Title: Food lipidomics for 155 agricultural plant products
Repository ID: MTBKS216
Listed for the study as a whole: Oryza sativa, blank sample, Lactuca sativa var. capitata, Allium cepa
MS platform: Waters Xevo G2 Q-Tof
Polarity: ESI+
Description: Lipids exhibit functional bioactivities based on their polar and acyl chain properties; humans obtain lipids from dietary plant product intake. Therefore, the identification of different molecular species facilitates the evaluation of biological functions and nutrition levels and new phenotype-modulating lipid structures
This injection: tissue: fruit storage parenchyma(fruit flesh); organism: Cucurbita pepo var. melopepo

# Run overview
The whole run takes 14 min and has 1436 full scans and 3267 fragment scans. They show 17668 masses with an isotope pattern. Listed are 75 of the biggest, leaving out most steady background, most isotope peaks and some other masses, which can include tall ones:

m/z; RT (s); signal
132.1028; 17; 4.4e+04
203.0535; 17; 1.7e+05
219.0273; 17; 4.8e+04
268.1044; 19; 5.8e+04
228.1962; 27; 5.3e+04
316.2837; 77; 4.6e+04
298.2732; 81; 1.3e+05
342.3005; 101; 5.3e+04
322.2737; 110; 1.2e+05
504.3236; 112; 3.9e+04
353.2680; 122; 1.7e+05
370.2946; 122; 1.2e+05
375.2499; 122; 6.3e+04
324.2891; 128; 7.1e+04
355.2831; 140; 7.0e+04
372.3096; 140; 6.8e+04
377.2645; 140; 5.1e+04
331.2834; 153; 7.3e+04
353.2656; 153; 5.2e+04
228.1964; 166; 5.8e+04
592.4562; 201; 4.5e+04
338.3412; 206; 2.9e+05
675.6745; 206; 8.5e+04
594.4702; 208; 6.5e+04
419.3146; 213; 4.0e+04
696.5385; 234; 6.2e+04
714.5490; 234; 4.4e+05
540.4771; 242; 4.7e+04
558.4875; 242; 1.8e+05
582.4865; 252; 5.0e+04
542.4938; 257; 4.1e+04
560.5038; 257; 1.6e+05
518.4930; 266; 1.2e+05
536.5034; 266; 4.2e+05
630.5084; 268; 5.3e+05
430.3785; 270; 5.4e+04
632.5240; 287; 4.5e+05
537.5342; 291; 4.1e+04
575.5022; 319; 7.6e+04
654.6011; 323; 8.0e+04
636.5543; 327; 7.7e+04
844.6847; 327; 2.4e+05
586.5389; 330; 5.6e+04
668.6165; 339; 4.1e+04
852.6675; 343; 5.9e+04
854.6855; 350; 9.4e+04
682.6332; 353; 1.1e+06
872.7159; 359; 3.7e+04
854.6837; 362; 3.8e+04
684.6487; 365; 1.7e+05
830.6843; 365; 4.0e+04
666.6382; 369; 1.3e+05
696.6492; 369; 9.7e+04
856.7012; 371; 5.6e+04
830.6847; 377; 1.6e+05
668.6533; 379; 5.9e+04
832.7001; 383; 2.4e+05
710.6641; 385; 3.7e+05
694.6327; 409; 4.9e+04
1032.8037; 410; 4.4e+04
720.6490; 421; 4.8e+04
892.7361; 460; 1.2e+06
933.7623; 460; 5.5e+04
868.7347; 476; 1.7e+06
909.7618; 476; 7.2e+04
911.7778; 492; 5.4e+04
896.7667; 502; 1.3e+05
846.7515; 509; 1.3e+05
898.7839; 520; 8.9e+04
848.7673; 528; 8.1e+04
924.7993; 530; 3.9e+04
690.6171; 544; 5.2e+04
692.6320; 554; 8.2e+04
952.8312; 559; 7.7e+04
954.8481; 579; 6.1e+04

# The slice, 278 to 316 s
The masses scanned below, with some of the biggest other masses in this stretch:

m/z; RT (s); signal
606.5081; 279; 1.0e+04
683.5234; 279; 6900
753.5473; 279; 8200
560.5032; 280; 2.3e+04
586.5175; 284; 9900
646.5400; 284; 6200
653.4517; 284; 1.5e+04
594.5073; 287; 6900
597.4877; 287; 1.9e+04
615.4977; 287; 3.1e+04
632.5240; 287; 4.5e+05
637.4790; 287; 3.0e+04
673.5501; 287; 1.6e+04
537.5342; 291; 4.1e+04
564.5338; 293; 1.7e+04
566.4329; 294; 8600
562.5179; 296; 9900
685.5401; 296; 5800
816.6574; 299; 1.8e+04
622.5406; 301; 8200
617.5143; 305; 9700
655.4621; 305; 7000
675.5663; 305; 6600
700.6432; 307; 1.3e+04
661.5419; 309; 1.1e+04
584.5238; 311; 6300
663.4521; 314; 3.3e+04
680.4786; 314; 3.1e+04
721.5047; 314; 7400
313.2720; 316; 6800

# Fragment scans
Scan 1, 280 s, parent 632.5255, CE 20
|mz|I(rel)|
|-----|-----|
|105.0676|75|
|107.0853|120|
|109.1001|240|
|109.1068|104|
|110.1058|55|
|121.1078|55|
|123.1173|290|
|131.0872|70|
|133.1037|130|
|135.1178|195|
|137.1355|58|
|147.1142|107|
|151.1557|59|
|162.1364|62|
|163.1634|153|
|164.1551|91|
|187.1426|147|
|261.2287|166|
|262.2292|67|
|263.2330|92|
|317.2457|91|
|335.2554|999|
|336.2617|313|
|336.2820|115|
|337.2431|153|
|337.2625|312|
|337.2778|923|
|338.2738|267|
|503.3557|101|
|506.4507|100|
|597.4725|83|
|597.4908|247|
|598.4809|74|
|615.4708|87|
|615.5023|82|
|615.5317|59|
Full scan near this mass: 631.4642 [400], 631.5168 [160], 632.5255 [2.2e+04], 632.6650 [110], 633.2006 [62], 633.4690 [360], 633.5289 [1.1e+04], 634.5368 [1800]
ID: Ion formula C39H70NO5+; adduct and structure open. Likely class: Glycerolipids.
Annotated peaks:
107.0853 C8H11+
109.1001 C8H13+
123.1173 C9H15+
131.0872 C10H11+
135.1178 C10H15+
317.2457 C21H33O2+
335.2554 C21H35O3+
597.4908 C39H65O4+ (H2O + NH3 lost)
598.4809 C38H64NO4+
615.5023 C39H67O5+ (NH3 lost)

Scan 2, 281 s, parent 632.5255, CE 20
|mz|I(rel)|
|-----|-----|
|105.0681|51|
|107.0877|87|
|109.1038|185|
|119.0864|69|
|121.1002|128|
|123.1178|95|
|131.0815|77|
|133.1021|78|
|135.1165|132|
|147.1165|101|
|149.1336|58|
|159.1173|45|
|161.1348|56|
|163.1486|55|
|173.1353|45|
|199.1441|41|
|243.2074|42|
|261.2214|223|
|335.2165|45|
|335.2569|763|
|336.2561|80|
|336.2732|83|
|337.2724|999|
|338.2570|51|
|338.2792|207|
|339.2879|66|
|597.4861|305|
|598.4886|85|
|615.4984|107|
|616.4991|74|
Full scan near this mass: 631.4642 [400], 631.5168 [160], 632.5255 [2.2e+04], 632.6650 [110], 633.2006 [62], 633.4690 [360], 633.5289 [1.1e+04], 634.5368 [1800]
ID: Fragments are those of a diacylglycerol. Mass fits DG 18:2_18:3, C39H66O5, as [M+NH4]+.
Annotated peaks:
119.0864 C9H11+
121.1002 C9H13+
123.1178 C9H15+
133.1021 C10H13+
135.1165 C10H15+
147.1165 C11H15+
149.1336 C11H17+
159.1173 C12H15+
163.1486 C12H19+
261.2214 C18H29O+
335.2569 C21H35O3+
336.2561 C20H34NO3+
336.2732 C17H38NO5+
337.2724 C21H37O3+
339.2879 C21H39O3+
597.4861 C39H65O4+ (H2O + NH3 lost)
615.4984 C39H67O5+ (NH3 lost)
616.4991 C38H66NO5+ (CH4 lost)

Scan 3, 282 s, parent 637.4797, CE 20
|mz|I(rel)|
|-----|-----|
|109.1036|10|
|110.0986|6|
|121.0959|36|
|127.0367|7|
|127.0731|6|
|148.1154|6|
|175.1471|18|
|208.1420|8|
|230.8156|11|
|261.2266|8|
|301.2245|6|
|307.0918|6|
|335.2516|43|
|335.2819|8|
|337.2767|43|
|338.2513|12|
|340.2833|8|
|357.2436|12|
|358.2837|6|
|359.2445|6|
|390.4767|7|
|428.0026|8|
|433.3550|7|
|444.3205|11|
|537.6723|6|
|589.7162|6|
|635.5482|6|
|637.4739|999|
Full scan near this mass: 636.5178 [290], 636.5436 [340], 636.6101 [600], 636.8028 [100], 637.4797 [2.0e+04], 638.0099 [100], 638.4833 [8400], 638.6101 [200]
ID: Appears at about the same time as scan 2, and together they fit one molecule, C39H66O5, as [M+NH4]+ there and [M+Na]+ here. The ion is then C39H66NaO5+.

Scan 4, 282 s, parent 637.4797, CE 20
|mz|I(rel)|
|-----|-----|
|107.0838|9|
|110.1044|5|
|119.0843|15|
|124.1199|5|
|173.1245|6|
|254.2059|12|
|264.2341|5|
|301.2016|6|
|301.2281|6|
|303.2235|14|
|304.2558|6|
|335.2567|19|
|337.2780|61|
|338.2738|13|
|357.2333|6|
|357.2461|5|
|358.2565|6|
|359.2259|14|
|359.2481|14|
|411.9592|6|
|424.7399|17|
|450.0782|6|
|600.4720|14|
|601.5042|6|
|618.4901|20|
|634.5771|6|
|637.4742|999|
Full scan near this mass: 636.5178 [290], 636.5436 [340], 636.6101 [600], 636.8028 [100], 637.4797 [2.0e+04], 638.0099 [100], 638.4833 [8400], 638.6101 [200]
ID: Appears at about the same time as scan 2, and the two masses fit one molecule, C39H66O5, as [M+NH4]+ there and [M+Na]+ here. That would make the ion C39H66NaO5+.

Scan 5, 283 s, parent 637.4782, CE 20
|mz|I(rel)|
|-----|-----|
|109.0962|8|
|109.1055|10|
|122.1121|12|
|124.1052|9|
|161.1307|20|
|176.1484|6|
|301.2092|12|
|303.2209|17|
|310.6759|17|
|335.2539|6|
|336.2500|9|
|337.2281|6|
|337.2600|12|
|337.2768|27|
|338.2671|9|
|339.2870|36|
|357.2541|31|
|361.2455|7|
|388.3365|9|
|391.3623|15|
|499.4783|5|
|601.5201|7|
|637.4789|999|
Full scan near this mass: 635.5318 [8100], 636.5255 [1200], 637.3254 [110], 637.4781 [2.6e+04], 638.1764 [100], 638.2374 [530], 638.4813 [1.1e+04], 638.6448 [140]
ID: Elutes with scan 2, and together they fit one molecule, C39H66O5, as [M+NH4]+ there and [M+Na]+ here. The ion is then C39H66NaO5+.

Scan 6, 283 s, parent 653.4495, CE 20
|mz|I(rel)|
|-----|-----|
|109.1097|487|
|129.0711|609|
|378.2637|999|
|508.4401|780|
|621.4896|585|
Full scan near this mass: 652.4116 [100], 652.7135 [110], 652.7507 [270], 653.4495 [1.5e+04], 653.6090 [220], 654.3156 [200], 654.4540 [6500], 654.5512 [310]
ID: Elutes with scan 2, and the two masses fit one molecule, C39H66O5, as [M+NH4]+ there and [M+K]+ here. So this ion is probably C39H66KO5+.

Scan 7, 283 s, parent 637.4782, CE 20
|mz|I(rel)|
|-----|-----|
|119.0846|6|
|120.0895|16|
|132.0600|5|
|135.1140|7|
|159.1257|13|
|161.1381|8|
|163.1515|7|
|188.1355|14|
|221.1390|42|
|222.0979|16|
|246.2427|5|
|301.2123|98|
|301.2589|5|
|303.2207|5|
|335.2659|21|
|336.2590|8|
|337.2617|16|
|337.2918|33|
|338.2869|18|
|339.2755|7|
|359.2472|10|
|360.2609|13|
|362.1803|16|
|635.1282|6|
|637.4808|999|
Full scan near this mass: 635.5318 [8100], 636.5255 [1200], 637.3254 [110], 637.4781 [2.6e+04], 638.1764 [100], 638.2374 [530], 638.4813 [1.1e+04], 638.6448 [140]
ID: Comes out with scan 2, and the two masses fit one molecule, C39H66O5, as [M+NH4]+ there and [M+Na]+ here. So this ion is probably C39H66NaO5+.
Annotated peaks:
301.2123 C18H30NaO2+
337.2918 C25H37+
637.4808 C39H66NaO5+ precursor

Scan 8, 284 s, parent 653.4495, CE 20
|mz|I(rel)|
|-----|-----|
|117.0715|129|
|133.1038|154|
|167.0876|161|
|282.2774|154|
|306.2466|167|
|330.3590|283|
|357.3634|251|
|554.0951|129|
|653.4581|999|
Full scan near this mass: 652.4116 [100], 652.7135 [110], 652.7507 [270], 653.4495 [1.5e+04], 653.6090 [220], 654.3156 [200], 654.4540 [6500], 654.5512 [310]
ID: Comes out with scan 2, and the two masses fit one molecule, C39H66O5, as [M+NH4]+ there and [M+K]+ here. The ion is then C39H66KO5+.

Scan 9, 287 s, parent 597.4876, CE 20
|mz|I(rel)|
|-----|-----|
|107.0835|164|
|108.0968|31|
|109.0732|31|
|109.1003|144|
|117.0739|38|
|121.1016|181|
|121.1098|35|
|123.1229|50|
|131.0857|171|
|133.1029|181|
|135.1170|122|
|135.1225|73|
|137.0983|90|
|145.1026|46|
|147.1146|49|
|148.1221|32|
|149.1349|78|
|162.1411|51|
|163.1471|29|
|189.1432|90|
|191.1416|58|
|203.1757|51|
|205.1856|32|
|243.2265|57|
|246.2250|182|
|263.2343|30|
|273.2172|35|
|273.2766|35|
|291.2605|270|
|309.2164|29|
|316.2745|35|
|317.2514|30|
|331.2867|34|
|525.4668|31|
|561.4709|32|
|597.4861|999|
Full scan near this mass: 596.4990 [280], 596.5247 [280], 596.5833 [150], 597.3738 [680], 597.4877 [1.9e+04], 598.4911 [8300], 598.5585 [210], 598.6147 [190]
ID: Comes out with scan 2, and the two masses fit one molecule, C39H66O5, as [M+NH4]+ there and [M+H-H2O]+ here. Going by this scan only: Losses from the precursor: 2 H2O to 561.4709. Small ions: 135.1170 C10H15+, 131.0857 C10H11+, 121.1016 C9H13+.

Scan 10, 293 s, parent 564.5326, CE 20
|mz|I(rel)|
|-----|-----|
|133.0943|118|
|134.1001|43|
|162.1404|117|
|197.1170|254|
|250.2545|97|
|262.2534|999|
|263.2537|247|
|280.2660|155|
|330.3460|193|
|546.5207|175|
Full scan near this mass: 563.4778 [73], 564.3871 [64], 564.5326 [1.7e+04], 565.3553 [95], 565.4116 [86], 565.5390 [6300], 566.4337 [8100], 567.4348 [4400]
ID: A weak lead: Cer 36:2;O2, C36H69NO3, [M+H]+.
Annotated peaks:
197.1170 C11H17O3+
250.2545 C17H32N+
262.2534 C18H32N+
280.2660 C18H34NO+
546.5207 C36H68NO2+ (H2O lost)

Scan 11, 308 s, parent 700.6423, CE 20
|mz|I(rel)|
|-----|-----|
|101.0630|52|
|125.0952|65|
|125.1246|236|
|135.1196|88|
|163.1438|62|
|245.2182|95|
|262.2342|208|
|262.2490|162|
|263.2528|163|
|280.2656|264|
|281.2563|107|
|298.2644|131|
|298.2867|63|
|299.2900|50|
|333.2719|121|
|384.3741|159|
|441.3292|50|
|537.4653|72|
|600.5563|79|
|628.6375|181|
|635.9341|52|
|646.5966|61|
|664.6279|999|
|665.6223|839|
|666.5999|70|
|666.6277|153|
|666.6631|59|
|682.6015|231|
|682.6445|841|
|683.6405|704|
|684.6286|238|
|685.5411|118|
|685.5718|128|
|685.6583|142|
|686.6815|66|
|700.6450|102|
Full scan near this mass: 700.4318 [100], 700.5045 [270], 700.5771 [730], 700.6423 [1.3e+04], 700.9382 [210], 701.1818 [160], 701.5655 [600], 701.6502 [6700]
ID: Best ion formula, uncertain: C42H86NO6+. Some main peaks are unassigned, so the spectrum may be mixed.

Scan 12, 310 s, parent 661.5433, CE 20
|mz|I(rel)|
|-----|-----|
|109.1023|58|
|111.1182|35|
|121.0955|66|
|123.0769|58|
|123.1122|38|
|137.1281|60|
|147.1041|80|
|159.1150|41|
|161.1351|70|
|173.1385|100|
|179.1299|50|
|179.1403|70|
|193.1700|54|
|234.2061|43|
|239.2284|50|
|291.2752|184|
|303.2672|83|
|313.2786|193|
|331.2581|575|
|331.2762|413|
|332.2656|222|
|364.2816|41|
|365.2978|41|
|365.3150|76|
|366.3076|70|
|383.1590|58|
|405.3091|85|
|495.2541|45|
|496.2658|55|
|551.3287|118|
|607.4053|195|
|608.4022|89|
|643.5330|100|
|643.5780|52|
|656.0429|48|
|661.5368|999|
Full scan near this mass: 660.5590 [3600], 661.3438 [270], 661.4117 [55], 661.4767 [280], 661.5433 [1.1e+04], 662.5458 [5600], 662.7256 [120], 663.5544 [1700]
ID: The ion at 331.2762 would be the monomer if this is a proton-bound dimer. Losses from the precursor: H2O to 643.5330. Small ions: 111.1182 C8H15+, 109.1023 C8H13+.

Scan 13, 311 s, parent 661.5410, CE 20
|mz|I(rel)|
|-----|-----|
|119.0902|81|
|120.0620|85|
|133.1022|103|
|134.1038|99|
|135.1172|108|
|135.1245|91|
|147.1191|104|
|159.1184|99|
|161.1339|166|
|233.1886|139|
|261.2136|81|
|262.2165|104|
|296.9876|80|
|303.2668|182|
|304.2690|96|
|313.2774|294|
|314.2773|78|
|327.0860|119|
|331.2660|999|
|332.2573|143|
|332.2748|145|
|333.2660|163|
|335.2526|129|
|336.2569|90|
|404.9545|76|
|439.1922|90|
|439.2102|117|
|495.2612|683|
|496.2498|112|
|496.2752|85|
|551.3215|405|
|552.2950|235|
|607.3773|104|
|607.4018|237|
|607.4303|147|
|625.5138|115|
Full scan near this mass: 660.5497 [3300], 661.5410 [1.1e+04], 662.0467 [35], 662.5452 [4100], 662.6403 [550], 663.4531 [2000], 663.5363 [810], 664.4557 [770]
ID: Small ions: 135.1172 C10H15+.

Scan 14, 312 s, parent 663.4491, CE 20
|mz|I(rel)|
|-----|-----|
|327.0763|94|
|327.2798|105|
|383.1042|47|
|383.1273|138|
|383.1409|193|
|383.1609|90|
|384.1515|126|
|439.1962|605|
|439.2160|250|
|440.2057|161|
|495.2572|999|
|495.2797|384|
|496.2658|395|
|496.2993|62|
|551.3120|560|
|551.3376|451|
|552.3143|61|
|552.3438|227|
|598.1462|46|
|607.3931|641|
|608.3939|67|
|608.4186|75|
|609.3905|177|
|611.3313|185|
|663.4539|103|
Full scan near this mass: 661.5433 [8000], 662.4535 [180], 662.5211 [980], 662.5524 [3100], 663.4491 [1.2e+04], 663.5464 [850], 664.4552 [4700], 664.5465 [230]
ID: Ion formula C42H64O4P+; adduct and structure open. This scan alone may not settle the call. Some main peaks are unassigned, so the spectrum may be mixed.

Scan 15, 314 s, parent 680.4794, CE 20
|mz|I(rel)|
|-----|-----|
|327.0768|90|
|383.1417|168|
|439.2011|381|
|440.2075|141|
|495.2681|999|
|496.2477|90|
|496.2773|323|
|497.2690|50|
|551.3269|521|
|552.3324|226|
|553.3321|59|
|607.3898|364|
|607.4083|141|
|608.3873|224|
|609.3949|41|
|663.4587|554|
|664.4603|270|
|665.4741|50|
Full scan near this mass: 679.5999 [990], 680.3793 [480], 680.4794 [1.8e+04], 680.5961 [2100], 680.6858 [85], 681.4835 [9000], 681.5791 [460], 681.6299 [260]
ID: Ion formula C42H67NO4P+; adduct and structure open. Likely class: Organic phosphoric acids and derivatives.
Annotated peaks:
327.0768 C18H16O4P+
383.1417 C22H24O4P+
439.2011 C26H32O4P+
495.2681 C30H40O4P+
551.3269 C34H48O4P+
607.3898 C38H56O4P+ (C4H11N lost)
608.3873 C37H55NO4P+ (C5H12 lost)
663.4587 C42H64O4P+ (NH3 lost)

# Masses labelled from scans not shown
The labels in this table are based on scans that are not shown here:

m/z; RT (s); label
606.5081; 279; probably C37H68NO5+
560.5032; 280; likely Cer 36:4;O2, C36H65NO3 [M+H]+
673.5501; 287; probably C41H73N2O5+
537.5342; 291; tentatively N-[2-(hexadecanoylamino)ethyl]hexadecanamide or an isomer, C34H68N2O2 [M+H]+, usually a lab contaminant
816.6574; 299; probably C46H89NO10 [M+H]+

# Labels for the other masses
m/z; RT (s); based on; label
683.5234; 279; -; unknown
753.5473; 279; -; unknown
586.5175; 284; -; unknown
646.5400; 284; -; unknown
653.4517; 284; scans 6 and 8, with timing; probably [M+K]+ of the molecule that gives 632.5240 (DG 18:2_18:3)
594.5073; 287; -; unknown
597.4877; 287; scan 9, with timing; probably [M+H-H2O]+ of the molecule that gives 632.5240 (DG 18:2_18:3)
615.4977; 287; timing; probably [M+H]+ of the molecule that gives 632.5240 (DG 18:2_18:3)
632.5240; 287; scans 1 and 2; DG 18:2_18:3, C39H66O5 [M+NH4]+
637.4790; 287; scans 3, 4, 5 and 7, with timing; probably [M+Na]+ of the molecule that gives 632.5240 (DG 18:2_18:3)
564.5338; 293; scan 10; tentatively Cer 36:2;O2, C36H69NO3 [M+H]+
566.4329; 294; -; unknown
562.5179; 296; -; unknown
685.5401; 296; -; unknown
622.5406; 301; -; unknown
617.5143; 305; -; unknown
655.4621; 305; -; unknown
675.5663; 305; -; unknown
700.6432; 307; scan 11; tentatively C42H86NO6+ (the spectrum may be mixed)
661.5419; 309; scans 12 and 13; unknown
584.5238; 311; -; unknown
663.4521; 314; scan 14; probably C42H64O4P+ (the spectrum may be mixed)
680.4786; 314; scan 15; C42H67NO4P+
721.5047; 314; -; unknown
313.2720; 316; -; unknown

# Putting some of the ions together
- At 287 s, 5 masses probably come from one molecule, DG 18:2_18:3 (C39H66O5): 632.5240 [M+NH4]+, 615.4977 [M+H]+, 637.4790 [M+Na]+, 653.4517 [M+K]+ and 597.4877 [M+H-H2O]+.